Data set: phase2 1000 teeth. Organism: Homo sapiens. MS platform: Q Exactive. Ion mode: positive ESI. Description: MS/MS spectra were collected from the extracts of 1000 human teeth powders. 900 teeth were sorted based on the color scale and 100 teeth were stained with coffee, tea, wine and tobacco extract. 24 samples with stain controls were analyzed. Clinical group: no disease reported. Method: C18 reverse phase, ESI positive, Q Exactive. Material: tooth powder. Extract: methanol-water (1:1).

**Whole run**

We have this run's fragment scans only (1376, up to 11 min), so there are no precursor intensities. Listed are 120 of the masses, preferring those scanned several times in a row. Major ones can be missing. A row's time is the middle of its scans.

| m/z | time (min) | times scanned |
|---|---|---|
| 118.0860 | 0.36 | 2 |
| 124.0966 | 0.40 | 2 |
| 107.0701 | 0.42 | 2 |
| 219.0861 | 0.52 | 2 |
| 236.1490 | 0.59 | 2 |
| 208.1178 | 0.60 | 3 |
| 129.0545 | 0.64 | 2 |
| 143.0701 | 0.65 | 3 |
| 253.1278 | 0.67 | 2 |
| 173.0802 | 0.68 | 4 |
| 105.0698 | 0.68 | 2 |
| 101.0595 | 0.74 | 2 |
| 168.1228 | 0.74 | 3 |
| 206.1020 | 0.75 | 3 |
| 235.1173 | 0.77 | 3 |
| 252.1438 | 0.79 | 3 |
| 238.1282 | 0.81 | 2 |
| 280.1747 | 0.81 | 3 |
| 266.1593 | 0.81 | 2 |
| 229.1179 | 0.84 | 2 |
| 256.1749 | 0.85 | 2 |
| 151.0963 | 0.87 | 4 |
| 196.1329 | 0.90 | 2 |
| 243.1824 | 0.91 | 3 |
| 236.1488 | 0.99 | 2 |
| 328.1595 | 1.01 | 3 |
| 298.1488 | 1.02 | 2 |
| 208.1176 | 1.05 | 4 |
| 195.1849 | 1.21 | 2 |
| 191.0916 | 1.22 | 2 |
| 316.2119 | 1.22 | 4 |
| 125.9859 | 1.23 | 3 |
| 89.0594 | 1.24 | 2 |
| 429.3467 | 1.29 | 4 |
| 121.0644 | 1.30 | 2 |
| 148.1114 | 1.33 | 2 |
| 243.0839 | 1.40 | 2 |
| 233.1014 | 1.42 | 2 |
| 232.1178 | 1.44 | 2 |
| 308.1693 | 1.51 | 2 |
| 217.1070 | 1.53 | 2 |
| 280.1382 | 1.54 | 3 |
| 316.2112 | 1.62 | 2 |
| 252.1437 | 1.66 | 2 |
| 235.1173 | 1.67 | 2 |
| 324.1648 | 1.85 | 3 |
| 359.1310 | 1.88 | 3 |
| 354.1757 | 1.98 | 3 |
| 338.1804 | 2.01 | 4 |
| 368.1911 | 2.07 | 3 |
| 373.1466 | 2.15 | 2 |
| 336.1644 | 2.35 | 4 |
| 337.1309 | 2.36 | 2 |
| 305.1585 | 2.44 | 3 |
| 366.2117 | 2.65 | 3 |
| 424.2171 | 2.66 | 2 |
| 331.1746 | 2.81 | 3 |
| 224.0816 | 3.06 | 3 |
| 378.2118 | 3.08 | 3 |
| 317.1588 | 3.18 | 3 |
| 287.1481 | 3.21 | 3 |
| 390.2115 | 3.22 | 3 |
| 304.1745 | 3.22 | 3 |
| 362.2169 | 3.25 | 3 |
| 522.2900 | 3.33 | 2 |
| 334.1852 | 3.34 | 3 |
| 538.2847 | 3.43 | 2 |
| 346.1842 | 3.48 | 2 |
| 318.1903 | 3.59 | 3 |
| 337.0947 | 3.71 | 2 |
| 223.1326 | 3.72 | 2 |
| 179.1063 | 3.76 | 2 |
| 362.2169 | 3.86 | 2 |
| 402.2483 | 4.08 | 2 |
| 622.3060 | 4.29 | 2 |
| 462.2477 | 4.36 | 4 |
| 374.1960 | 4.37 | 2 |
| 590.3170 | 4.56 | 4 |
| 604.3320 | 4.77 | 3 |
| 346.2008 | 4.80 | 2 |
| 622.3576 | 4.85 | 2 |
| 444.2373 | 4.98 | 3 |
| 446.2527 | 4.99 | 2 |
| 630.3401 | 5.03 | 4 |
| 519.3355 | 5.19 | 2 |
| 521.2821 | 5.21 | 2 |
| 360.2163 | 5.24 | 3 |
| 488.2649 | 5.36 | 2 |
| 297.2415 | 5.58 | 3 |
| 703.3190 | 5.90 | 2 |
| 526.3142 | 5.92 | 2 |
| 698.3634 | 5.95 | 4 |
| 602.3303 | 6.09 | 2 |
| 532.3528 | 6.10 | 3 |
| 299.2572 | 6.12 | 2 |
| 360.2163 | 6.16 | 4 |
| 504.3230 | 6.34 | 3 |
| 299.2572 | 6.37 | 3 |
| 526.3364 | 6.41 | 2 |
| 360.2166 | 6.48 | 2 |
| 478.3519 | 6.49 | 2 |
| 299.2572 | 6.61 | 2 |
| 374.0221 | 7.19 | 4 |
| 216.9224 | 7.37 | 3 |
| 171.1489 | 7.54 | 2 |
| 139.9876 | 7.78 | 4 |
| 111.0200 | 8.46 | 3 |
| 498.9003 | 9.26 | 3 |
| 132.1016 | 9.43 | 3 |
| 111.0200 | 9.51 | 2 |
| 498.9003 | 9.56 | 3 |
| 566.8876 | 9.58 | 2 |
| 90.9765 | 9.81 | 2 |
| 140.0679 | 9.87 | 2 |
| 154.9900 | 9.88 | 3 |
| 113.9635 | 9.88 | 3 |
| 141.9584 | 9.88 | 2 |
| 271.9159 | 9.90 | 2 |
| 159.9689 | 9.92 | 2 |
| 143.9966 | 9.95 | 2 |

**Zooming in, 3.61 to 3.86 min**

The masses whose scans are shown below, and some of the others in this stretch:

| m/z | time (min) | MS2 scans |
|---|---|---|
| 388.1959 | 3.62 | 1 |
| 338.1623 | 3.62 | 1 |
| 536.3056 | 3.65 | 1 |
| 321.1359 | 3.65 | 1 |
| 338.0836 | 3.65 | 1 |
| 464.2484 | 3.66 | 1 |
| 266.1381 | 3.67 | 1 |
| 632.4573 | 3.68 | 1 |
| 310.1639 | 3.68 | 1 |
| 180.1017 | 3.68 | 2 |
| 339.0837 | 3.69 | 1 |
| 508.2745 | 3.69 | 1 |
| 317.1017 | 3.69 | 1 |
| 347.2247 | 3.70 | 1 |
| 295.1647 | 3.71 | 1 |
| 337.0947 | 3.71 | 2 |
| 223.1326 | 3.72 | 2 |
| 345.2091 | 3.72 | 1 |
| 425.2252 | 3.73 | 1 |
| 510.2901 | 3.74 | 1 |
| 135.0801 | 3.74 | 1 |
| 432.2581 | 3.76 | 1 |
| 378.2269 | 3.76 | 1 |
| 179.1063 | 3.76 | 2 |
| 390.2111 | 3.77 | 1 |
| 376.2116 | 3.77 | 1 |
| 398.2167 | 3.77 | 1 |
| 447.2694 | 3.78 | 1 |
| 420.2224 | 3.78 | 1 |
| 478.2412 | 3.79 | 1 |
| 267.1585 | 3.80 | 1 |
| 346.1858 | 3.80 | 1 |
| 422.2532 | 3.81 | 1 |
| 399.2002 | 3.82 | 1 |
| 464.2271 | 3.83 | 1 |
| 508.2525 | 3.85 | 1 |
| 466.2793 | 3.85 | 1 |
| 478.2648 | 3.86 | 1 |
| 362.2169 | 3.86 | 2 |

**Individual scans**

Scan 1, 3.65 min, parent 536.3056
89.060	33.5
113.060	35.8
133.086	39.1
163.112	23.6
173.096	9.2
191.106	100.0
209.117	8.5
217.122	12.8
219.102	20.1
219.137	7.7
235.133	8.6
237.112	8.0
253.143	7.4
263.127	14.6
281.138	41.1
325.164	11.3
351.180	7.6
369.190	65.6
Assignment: Small ions: 163.112 C11H15O+, 133.086 C6H13O3+, 113.060 C6H9O2+, 89.060 C4H9O2+.

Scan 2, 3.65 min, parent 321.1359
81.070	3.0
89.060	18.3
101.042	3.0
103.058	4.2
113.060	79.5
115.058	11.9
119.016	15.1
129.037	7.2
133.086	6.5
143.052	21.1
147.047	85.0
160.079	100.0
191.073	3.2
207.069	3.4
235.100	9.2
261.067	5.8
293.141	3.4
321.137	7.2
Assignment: Tentative composition C14H25O6S+. Confidence 0.51.
Peak assignments: 321.137 C14H25O6S+ (precursor); 235.100 C10H19O4S+ (loss of C4H6O2); 147.047 C6H11O2S+ (loss of C8H14O4); 143.052 C7H11OS+ (loss of C7H14O5); 133.086 C6H13O3+ (loss of C8H12O3S); 129.037 C6H9OS+ (loss of C8H16O5); 119.016 C4H7O2S+; 115.058 C6H11S+; 113.060 C6H9O2+; 103.058 C5H11S+; 89.060 C4H9O2+

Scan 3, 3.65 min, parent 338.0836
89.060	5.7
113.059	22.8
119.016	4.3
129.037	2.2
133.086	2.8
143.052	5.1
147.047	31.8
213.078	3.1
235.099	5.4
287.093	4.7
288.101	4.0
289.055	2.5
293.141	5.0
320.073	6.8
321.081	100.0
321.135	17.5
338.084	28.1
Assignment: Tentative composition C19H16NO3S+. Confidence 0.51.
Peak assignments: 338.084 C19H16NO3S+ (precursor); 321.081 C19H15NO2S+•; 320.073 C19H14NO2S+ (loss of H2O); 288.101 C19H14NO2+ (loss of H2OS); 119.016 C4H7O2S+; 113.059 C6H9O2+

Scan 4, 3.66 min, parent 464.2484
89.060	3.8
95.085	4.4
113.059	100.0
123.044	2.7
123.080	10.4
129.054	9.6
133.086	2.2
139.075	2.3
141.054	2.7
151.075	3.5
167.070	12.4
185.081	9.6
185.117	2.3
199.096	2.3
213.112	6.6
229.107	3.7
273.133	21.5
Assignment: Likely formula C21H34O10 ([M+NH4]+, ion C21H38NO10+). Confidence 0.86.
Peak assignments: 273.133 C13H21O6+ (loss of C8H17NO4); 213.112 C11H17O4+; 185.081 C9H13O4+; 167.070 C9H11O3+; 129.054 C6H9O3+; 123.080 C8H11O+; 113.059 C6H9O2+; 95.085 C7H11+

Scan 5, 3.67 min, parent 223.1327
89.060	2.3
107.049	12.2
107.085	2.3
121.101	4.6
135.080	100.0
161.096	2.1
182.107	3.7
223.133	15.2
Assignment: Composition C13H19O3+; not identified further. Confidence 1.00.
Peak assignments: 223.133 C13H19O3+ (precursor); 135.080 C9H11O+ (loss of C4H8O2); 121.101 C9H13+ (loss of C4H6O3); 107.049 C7H7O+ (loss of C6H12O2)

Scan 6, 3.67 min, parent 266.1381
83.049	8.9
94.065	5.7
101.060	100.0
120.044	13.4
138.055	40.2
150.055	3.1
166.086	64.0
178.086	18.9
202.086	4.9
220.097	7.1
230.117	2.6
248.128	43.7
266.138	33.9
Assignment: Composition C14H20NO4+; not identified further. Confidence 1.00. Class: Benzene and substituted derivatives.
Peak assignments: 266.138 C14H20NO4+ (precursor); 248.128 C14H18NO3+ (loss of H2O); 220.097 C12H14NO3+ (loss of C2H6O); 202.086 C12H12NO2+; 178.086 C10H12NO2+ (loss of C4H8O2); 166.086 C9H12NO2+ (loss of C5H8O2); 138.055 C7H8NO2+ (loss of C7H12O2); 120.044 C7H6NO+ (loss of C7H14O3); 101.060 C5H9O2+ (loss of C9H11NO2); 94.065 C6H8N+ (loss of C8H12O4); 83.049 C5H7O+ (loss of C9H13NO3)

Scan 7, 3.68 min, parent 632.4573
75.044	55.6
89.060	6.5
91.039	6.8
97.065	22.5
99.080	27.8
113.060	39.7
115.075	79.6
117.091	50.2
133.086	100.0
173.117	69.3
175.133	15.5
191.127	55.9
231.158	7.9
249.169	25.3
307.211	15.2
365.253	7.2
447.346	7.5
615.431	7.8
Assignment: Tentatively CC(O)COC(C)COC(C)COC(COCC(C)OCC(C)OC(C)CO)COCC(C)OCC(C)OC(C)CO or a related isomer (C30H62O12, [M+NH4]+). Confidence 0.51.
Peak assignments: 615.431 C30H63O12+ (loss of NH3); 307.211 C15H31O6+; 249.169 C12H25O5+; 231.158 C12H23O4+; 191.127 C9H19O4+; 175.133 C9H19O3+; 173.117 C9H17O3+; 133.086 C6H13O3+; 117.091 C6H13O2+; 115.075 C6H11O2+; 113.060 C6H9O2+; 99.080 C6H11O+; 97.065 C6H9O+; 91.039 C3H7O3+; 89.060 C4H9O2+; 75.044 C3H7O2+

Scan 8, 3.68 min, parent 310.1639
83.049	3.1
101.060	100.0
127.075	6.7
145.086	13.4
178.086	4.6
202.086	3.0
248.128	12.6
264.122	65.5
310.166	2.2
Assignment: Composition C16H24NO5+; not identified further. Confidence 0.97.
Peak assignments: 310.166 C16H24NO5+ (precursor); 264.122 C14H18NO4+ (loss of C2H6O); 248.128 C14H18NO3+ (loss of C2H6O2); 178.086 C10H12NO2+ (loss of C6H12O3); 145.086 C7H13O3+ (loss of C9H11NO2); 127.075 C7H11O2+ (loss of C9H13NO3); 101.060 C5H9O2+

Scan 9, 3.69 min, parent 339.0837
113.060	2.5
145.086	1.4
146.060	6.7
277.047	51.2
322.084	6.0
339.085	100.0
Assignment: Tentative composition C17H16NaO6+. Confidence 0.81.
Peak assignments: 339.085 C17H16NaO6+ (precursor); 277.047 C15H10NaO4+ (loss of C2H6O2); 113.060 C6H9O2+

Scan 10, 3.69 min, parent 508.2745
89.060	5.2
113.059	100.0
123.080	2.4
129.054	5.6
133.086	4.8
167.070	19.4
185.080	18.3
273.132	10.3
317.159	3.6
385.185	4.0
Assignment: Likely formula C23H38O11 ([M+NH4]+, ion C23H42NO11+). Confidence 0.85.
Peak assignments: 273.132 C13H21O6+; 185.080 C9H13O4+; 167.070 C9H11O3+; 133.086 C6H13O3+; 129.054 C6H9O3+; 113.059 C6H9O2+; 89.060 C4H9O2+

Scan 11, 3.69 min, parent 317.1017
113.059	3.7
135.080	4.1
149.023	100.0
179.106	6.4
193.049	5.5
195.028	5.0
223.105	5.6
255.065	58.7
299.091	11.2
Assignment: Likely formula C17H16O6 ([M+H]+, ion C17H17O6+). Confidence 0.80.
Peak assignments: 299.091 C17H15O5+ (loss of H2O); 255.065 C15H11O4+ (loss of C2H6O2); 195.028 C9H7O5+ (loss of C8H10O); 193.049 C10H9O4+ (loss of C7H8O2); 149.023 C8H5O3+ (loss of C9H12O3); 135.080 C9H11O+ (loss of C8H6O5)

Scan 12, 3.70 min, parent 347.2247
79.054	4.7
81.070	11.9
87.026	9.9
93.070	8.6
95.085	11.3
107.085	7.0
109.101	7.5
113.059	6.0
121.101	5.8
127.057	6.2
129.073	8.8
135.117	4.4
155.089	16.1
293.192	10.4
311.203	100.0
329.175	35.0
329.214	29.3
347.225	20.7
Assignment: Precursor loses H2O to 329.214, 2 H2O to 311.203, 3 H2O to 293.192. Small ions: 121.101 C9H13+, 113.059 C6H9O2+, 109.101 C8H13+, 107.085 C8H11+, 95.085 C7H11+, 93.070 C7H9+, 81.070 C6H9+.

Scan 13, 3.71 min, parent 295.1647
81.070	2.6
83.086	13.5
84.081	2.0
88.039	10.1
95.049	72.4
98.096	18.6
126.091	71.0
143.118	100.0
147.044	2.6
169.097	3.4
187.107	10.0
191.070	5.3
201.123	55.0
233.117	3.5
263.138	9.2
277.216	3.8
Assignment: Likely formula C15H22N2O4 ([M+H]+, ion C15H23N2O4+). Confidence 0.82.
Peak assignments: 263.138 C14H19N2O3+ (loss of CH4O); 201.123 C9H17N2O3+ (loss of C6H6O); 191.070 C11H11O3+ (loss of C4H12N2O); 187.107 C8H15N2O3+ (loss of C7H8O); 143.118 C7H15N2O+ (loss of C8H8O3); 126.091 C7H12NO+ (loss of C8H11NO3); 98.096 C6H12N+ (loss of C9H11NO4); 95.049 C6H7O+; 88.039 C3H6NO2+; 83.086 C6H11+

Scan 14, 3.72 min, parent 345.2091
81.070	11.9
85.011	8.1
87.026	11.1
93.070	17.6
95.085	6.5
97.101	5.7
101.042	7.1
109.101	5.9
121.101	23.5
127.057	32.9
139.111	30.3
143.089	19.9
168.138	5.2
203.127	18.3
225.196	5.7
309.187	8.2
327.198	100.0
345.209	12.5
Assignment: Precursor loses H2O to 327.198. Small ions: 139.111 C9H15O+, 121.101 C9H13+, 109.101 C8H13+, 97.101 C7H13+, 95.085 C7H11+, 93.070 C7H9+, 81.070 C6H9+. Candidate ion formulas, none certain: C18H33O4S+ 0.45.

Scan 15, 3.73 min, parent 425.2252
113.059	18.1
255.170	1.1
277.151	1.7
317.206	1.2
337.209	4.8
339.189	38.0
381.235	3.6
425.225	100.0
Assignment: Likely formula C19H34N2O7 ([M+Na]+, ion C19H34N2NaO7+). Confidence 0.88. Class: Carboxylic acids and derivatives.
Chance of each structure for C19H34N2O7 [M+Na]+: C=C(C)C(=O)OCCOC(=O)NCC(C)(C)CC(C)CCNC(=O)OCCO (0.11); C=C(C)C(=O)OCCOC(=O)NCCC(C)CC(C)(C)CNC(=O)OCCO (0.09); C=C(C)C(=O)OCCOC(=O)NCC(C)CC(C)(C)CCNC(=O)OCCO (in silico) (0.07); C=C(C)C(=O)OCCOC(=O)NCCC(C)(C)CC(C)CNC(=O)OCCO (in silico) (0.06); not listed (0.67)
Peak assignments: 425.225 C19H34N2NaO7+ (precursor); 381.235 C18H34N2NaO5+ (loss of CO2); 339.189 C15H28N2NaO5+ (loss of C4H6O2); 337.209 C16H30N2NaO4+ (loss of C3H4O3); 277.151 C13H22N2NaO3+ (loss of C6H12O4); 113.059 C6H9O2+

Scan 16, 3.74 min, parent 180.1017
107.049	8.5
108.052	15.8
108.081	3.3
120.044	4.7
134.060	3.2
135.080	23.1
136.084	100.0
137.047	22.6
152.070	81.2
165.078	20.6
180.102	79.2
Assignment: Likely formula C10H13NO2 ([M+H]+, ion C10H14NO2+). A better scan would help confirm this. Confidence 0.74.
Chance of each structure for C10H13NO2 [M+H]+: 2-(4-ethoxyphenyl)acetamide, CCOc1ccc(CC(N)=O)cc1 (0.19); ethyl 2-amino-2-phenylacetate, CCOC(=O)C(N)c1ccccc1 (0.07); not listed (0.74)
Peak assignments: 180.102 C10H14NO2+ (precursor); 165.078 C9H11NO2+•; 152.070 C8H10NO2+ (loss of C2H4); 137.047 C7H7NO2+•; 135.080 C9H11O+ (loss of CH3NO); 120.044 C7H6NO+ (loss of C3H8O); 107.049 C7H7O+ (loss of C3H7NO)

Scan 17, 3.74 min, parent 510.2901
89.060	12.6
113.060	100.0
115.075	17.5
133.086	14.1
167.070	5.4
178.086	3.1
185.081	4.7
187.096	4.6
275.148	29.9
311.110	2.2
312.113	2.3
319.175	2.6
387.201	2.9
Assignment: Likely formula C23H40O11 ([M+NH4]+, ion C23H44NO11+). Confidence 0.74.
Peak assignments: 275.148 C13H23O6+; 187.096 C9H15O4+; 185.081 C9H13O4+; 167.070 C9H11O3+; 133.086 C6H13O3+; 115.075 C6H11O2+; 113.060 C6H9O2+; 89.060 C4H9O2+

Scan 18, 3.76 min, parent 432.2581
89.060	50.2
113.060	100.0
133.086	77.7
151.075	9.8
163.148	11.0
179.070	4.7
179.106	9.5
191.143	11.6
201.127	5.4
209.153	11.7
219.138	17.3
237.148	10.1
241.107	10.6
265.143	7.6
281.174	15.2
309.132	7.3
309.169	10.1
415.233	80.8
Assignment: Tentative composition C21H38NO8+. Confidence 0.77.
Peak assignments: 415.233 C21H35O8+ (loss of NH3); 281.174 C16H25O4+ (loss of C5H13NO4); 241.107 C12H17O5+ (loss of C9H21NO3); 237.148 C14H21O3+ (loss of C7H17NO5); 219.138 C14H19O2+; 209.153 C13H21O2+; 201.127 C14H17O+; 191.143 C13H19O+; 179.106 C11H15O2+; 179.070 C10H11O3+; 163.148 C12H19+; 151.075 C9H11O2+; 133.086 C6H13O3+; 113.060 C6H9O2+; 89.060 C4H9O2+

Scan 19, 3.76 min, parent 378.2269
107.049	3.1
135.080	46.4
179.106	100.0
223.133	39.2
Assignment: Likely CC(C)(c1ccc(OCCO)cc1)c1ccc(OCCOCCO)cc1 (C21H28O5, [M+NH4]+). Confidence 0.81. Class: Benzene and substituted derivatives.
Chance of each structure for C21H28O5 [M+NH4]+: CC(C)(c1ccc(OCCO)cc1)c1ccc(OCCOCCO)cc1 (0.81); not listed (0.19)
Peak assignments: 223.133 C13H19O3+ (loss of C8H13NO2); 179.106 C11H15O2+ (loss of C10H17NO3); 135.080 C9H11O+

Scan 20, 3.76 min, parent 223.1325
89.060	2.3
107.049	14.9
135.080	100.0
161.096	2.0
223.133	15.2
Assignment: Composition C13H19O3+; not identified further. Confidence 1.00.
Peak assignments: 223.133 C13H19O3+ (precursor); 135.080 C9H11O+ (loss of C4H8O2); 107.049 C7H7O+ (loss of C6H12O2)

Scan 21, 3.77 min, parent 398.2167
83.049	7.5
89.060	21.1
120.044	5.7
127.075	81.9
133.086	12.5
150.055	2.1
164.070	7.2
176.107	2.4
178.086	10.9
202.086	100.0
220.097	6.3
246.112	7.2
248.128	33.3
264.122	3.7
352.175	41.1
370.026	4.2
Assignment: Likely formula C20H31NO7 ([M+H]+, ion C20H32NO7+). Confidence 0.97. Class: Benzene and substituted derivatives.
Peak assignments: 352.175 C18H26NO6+ (loss of C2H6O); 248.128 C14H18NO3+ (loss of C6H14O4); 220.097 C12H14NO3+ (loss of C8H18O4); 202.086 C12H12NO2+; 178.086 C10H12NO2+; 164.070 C9H10NO2+; 133.086 C6H13O3+; 127.075 C7H11O2+; 120.044 C7H6NO+; 89.060 C4H9O2+; 83.049 C5H7O+

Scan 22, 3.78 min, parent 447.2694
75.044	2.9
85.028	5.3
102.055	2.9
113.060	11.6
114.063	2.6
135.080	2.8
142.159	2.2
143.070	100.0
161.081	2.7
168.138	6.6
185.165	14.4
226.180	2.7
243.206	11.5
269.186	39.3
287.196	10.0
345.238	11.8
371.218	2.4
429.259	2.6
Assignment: Tentative composition C21H39N2O8+. Confidence 0.63.
Peak assignments: 345.238 C17H33N2O5+ (loss of C4H6O3); 287.196 C14H27N2O4+ (loss of C7H12O4); 269.186 C14H25N2O3+ (loss of C7H14O5); 243.206 C13H27N2O2+; 185.165 C10H21N2O+; 168.138 C10H18NO+; 143.070 C7H11O3+; 113.060 C6H9O2+; 85.028 C4H5O2+

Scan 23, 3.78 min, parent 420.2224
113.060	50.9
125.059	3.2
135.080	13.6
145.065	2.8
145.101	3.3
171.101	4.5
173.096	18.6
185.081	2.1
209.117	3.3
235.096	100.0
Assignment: Composition C19H34NO9+; not identified further. A better scan would help confirm this. Much of the strong signal is not assigned to this ion.

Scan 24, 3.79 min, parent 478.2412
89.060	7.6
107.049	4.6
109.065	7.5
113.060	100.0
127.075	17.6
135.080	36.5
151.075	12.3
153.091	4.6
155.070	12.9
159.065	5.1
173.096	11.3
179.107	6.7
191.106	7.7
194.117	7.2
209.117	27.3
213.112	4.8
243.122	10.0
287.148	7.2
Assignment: Likely formula C25H32O8 ([M+NH4]+, ion C25H36NO8+). Confidence 0.85. Class: Benzene and substituted derivatives. A better scan would help confirm this.
Peak assignments: 287.148 C14H23O6+ (loss of C11H13NO2); 243.122 C12H19O5+; 213.112 C11H17O4+; 209.117 C12H17O3+; 194.117 C11H16NO2+; 191.106 C12H15O2+; 179.107 C11H15O2+; 173.096 C12H13O+; 159.065 C7H11O4+; 155.070 C8H11O3+; 153.091 C9H13O2+; 151.075 C9H11O2+; 135.080 C9H11O+; 127.075 C7H11O2+; 113.060 C6H9O2+; 109.065 C7H9O+; 107.049 C7H7O+; 89.060 C4H9O2+

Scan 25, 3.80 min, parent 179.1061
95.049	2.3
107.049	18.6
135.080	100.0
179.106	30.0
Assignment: Composition C11H15O2+; not identified further. Confidence 0.99.
Chance of each structure for C11H14O2 [M+H]+: 3-(4-hydroxyphenyl)-3-methylbutanal, CC(C)(CC=O)c1ccc(O)cc1 (0.21); 2,4,4-trimethyl-1,3-benzodioxine, CC1Oc2ccccc2C(C)(C)O1 (0.03); not listed (0.76)
Peak assignments: 179.106 C11H15O2+ (precursor); 135.080 C9H11O+ (loss of C2H4O); 107.049 C7H7O+ (loss of C4H8O)

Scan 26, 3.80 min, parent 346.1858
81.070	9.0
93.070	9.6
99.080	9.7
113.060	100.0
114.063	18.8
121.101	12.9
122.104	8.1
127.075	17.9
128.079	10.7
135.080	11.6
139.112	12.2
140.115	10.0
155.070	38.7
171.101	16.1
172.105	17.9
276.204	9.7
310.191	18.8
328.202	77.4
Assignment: Likely formula C16H24O7 ([M+NH4]+, ion C16H28NO7+). A better scan would help confirm this. Confidence 0.91.
Peak assignments: 171.101 C9H15O3+ (loss of C7H13NO4); 155.070 C8H11O3+ (loss of C8H17NO4); 139.112 C9H15O+; 135.080 C9H11O+; 127.075 C7H11O2+; 121.101 C9H13+; 113.060 C6H9O2+; 99.080 C6H11O+; 93.070 C7H9+; 81.070 C6H9+

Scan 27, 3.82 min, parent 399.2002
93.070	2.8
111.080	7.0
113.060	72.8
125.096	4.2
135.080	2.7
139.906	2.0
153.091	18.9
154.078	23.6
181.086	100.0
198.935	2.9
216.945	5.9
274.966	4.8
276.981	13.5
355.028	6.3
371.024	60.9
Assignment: Small ions: 113.060 C6H9O2+, 111.080 C7H11O+.

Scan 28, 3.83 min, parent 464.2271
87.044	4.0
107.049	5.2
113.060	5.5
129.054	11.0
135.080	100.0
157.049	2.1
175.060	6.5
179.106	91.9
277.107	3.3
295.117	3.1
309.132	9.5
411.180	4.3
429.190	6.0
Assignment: Tentative composition C24H34NO8+. Confidence 0.71.
Peak assignments: 429.190 C24H29O7+ (loss of H2O + NH3); 411.180 C24H27O6+ (loss of 2 H2O + NH3); 309.132 C16H21O6+ (loss of C8H13NO2); 179.106 C11H15O2+; 175.060 C7H11O5+; 135.080 C9H11O+; 129.054 C6H9O3+; 113.060 C6H9O2+; 107.049 C7H7O+

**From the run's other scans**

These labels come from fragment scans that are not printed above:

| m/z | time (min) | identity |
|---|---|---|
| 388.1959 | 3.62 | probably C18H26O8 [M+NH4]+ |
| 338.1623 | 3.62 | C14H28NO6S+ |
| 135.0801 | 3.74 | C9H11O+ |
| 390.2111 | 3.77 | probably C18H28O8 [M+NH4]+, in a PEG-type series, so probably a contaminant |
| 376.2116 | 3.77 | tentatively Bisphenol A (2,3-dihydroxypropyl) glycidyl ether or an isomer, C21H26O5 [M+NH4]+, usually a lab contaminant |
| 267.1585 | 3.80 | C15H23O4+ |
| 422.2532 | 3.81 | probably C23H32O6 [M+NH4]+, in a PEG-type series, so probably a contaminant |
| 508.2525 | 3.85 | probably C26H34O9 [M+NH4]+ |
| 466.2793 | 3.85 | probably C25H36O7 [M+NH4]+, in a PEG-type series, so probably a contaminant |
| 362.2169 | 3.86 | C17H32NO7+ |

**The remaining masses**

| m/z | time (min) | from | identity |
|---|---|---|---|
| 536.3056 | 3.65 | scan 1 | unassigned |
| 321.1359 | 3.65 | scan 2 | tentatively C14H25O6S+ |
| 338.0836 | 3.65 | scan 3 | tentatively C19H16NO3S+ |
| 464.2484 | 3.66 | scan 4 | probably C21H34O10 [M+NH4]+ |
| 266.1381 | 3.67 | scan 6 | C14H20NO4+ |
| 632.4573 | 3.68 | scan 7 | tentatively CC(O)COC(C)COC(C)COC(COCC(C)OCC(C)OC(C)CO)COCC(C)OCC(C)OC(C)CO or an isomer, C30H62O12 [M+NH4]+, usually a lab contaminant |
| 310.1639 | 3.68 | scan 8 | C16H24NO5+ |
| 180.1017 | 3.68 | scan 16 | probably C10H13NO2 [M+H]+ |
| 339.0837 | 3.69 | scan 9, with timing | probably [M+Na]+ of the molecule that gives 317.1017 (C17H16O6) |
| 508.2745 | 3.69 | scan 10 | probably C23H38O11 [M+NH4]+ |
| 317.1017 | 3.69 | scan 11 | probably C17H16O6 [M+H]+ |
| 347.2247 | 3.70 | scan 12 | unassigned |
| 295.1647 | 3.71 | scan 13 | probably C15H22N2O4 [M+H]+ |
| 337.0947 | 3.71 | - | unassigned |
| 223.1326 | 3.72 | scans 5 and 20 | C13H19O3+ |
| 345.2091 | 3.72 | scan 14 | unassigned |
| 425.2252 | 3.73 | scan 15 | probably C19H34N2O7 [M+Na]+ |
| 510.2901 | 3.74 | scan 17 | probably C23H40O11 [M+NH4]+ |
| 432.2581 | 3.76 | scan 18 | tentatively C21H38NO8+ |
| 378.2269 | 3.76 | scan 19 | likely CC(C)(c1ccc(OCCO)cc1)c1ccc(OCCOCCO)cc1, C21H28O5 [M+NH4]+, usually a lab contaminant |
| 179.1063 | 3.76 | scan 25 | C11H15O2+ |
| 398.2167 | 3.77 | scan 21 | probably C20H31NO7 [M+H]+ |
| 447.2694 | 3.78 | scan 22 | tentatively C21H39N2O8+ |
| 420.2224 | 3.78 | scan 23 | probably C19H34NO9+ (the spectrum may be mixed) |
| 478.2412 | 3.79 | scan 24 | probably C25H32O8 [M+NH4]+ |
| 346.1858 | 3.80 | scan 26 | probably C16H24O7 [M+NH4]+, in a PEG-type series, so probably a contaminant |
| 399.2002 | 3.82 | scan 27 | unassigned |
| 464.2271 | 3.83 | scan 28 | tentatively C24H34NO8+ |
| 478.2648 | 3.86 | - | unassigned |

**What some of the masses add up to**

- At 3.69 min, 2 masses probably come from one molecule, C17H16O6: 317.1017 [M+H]+ and 339.0837 [M+Na]+.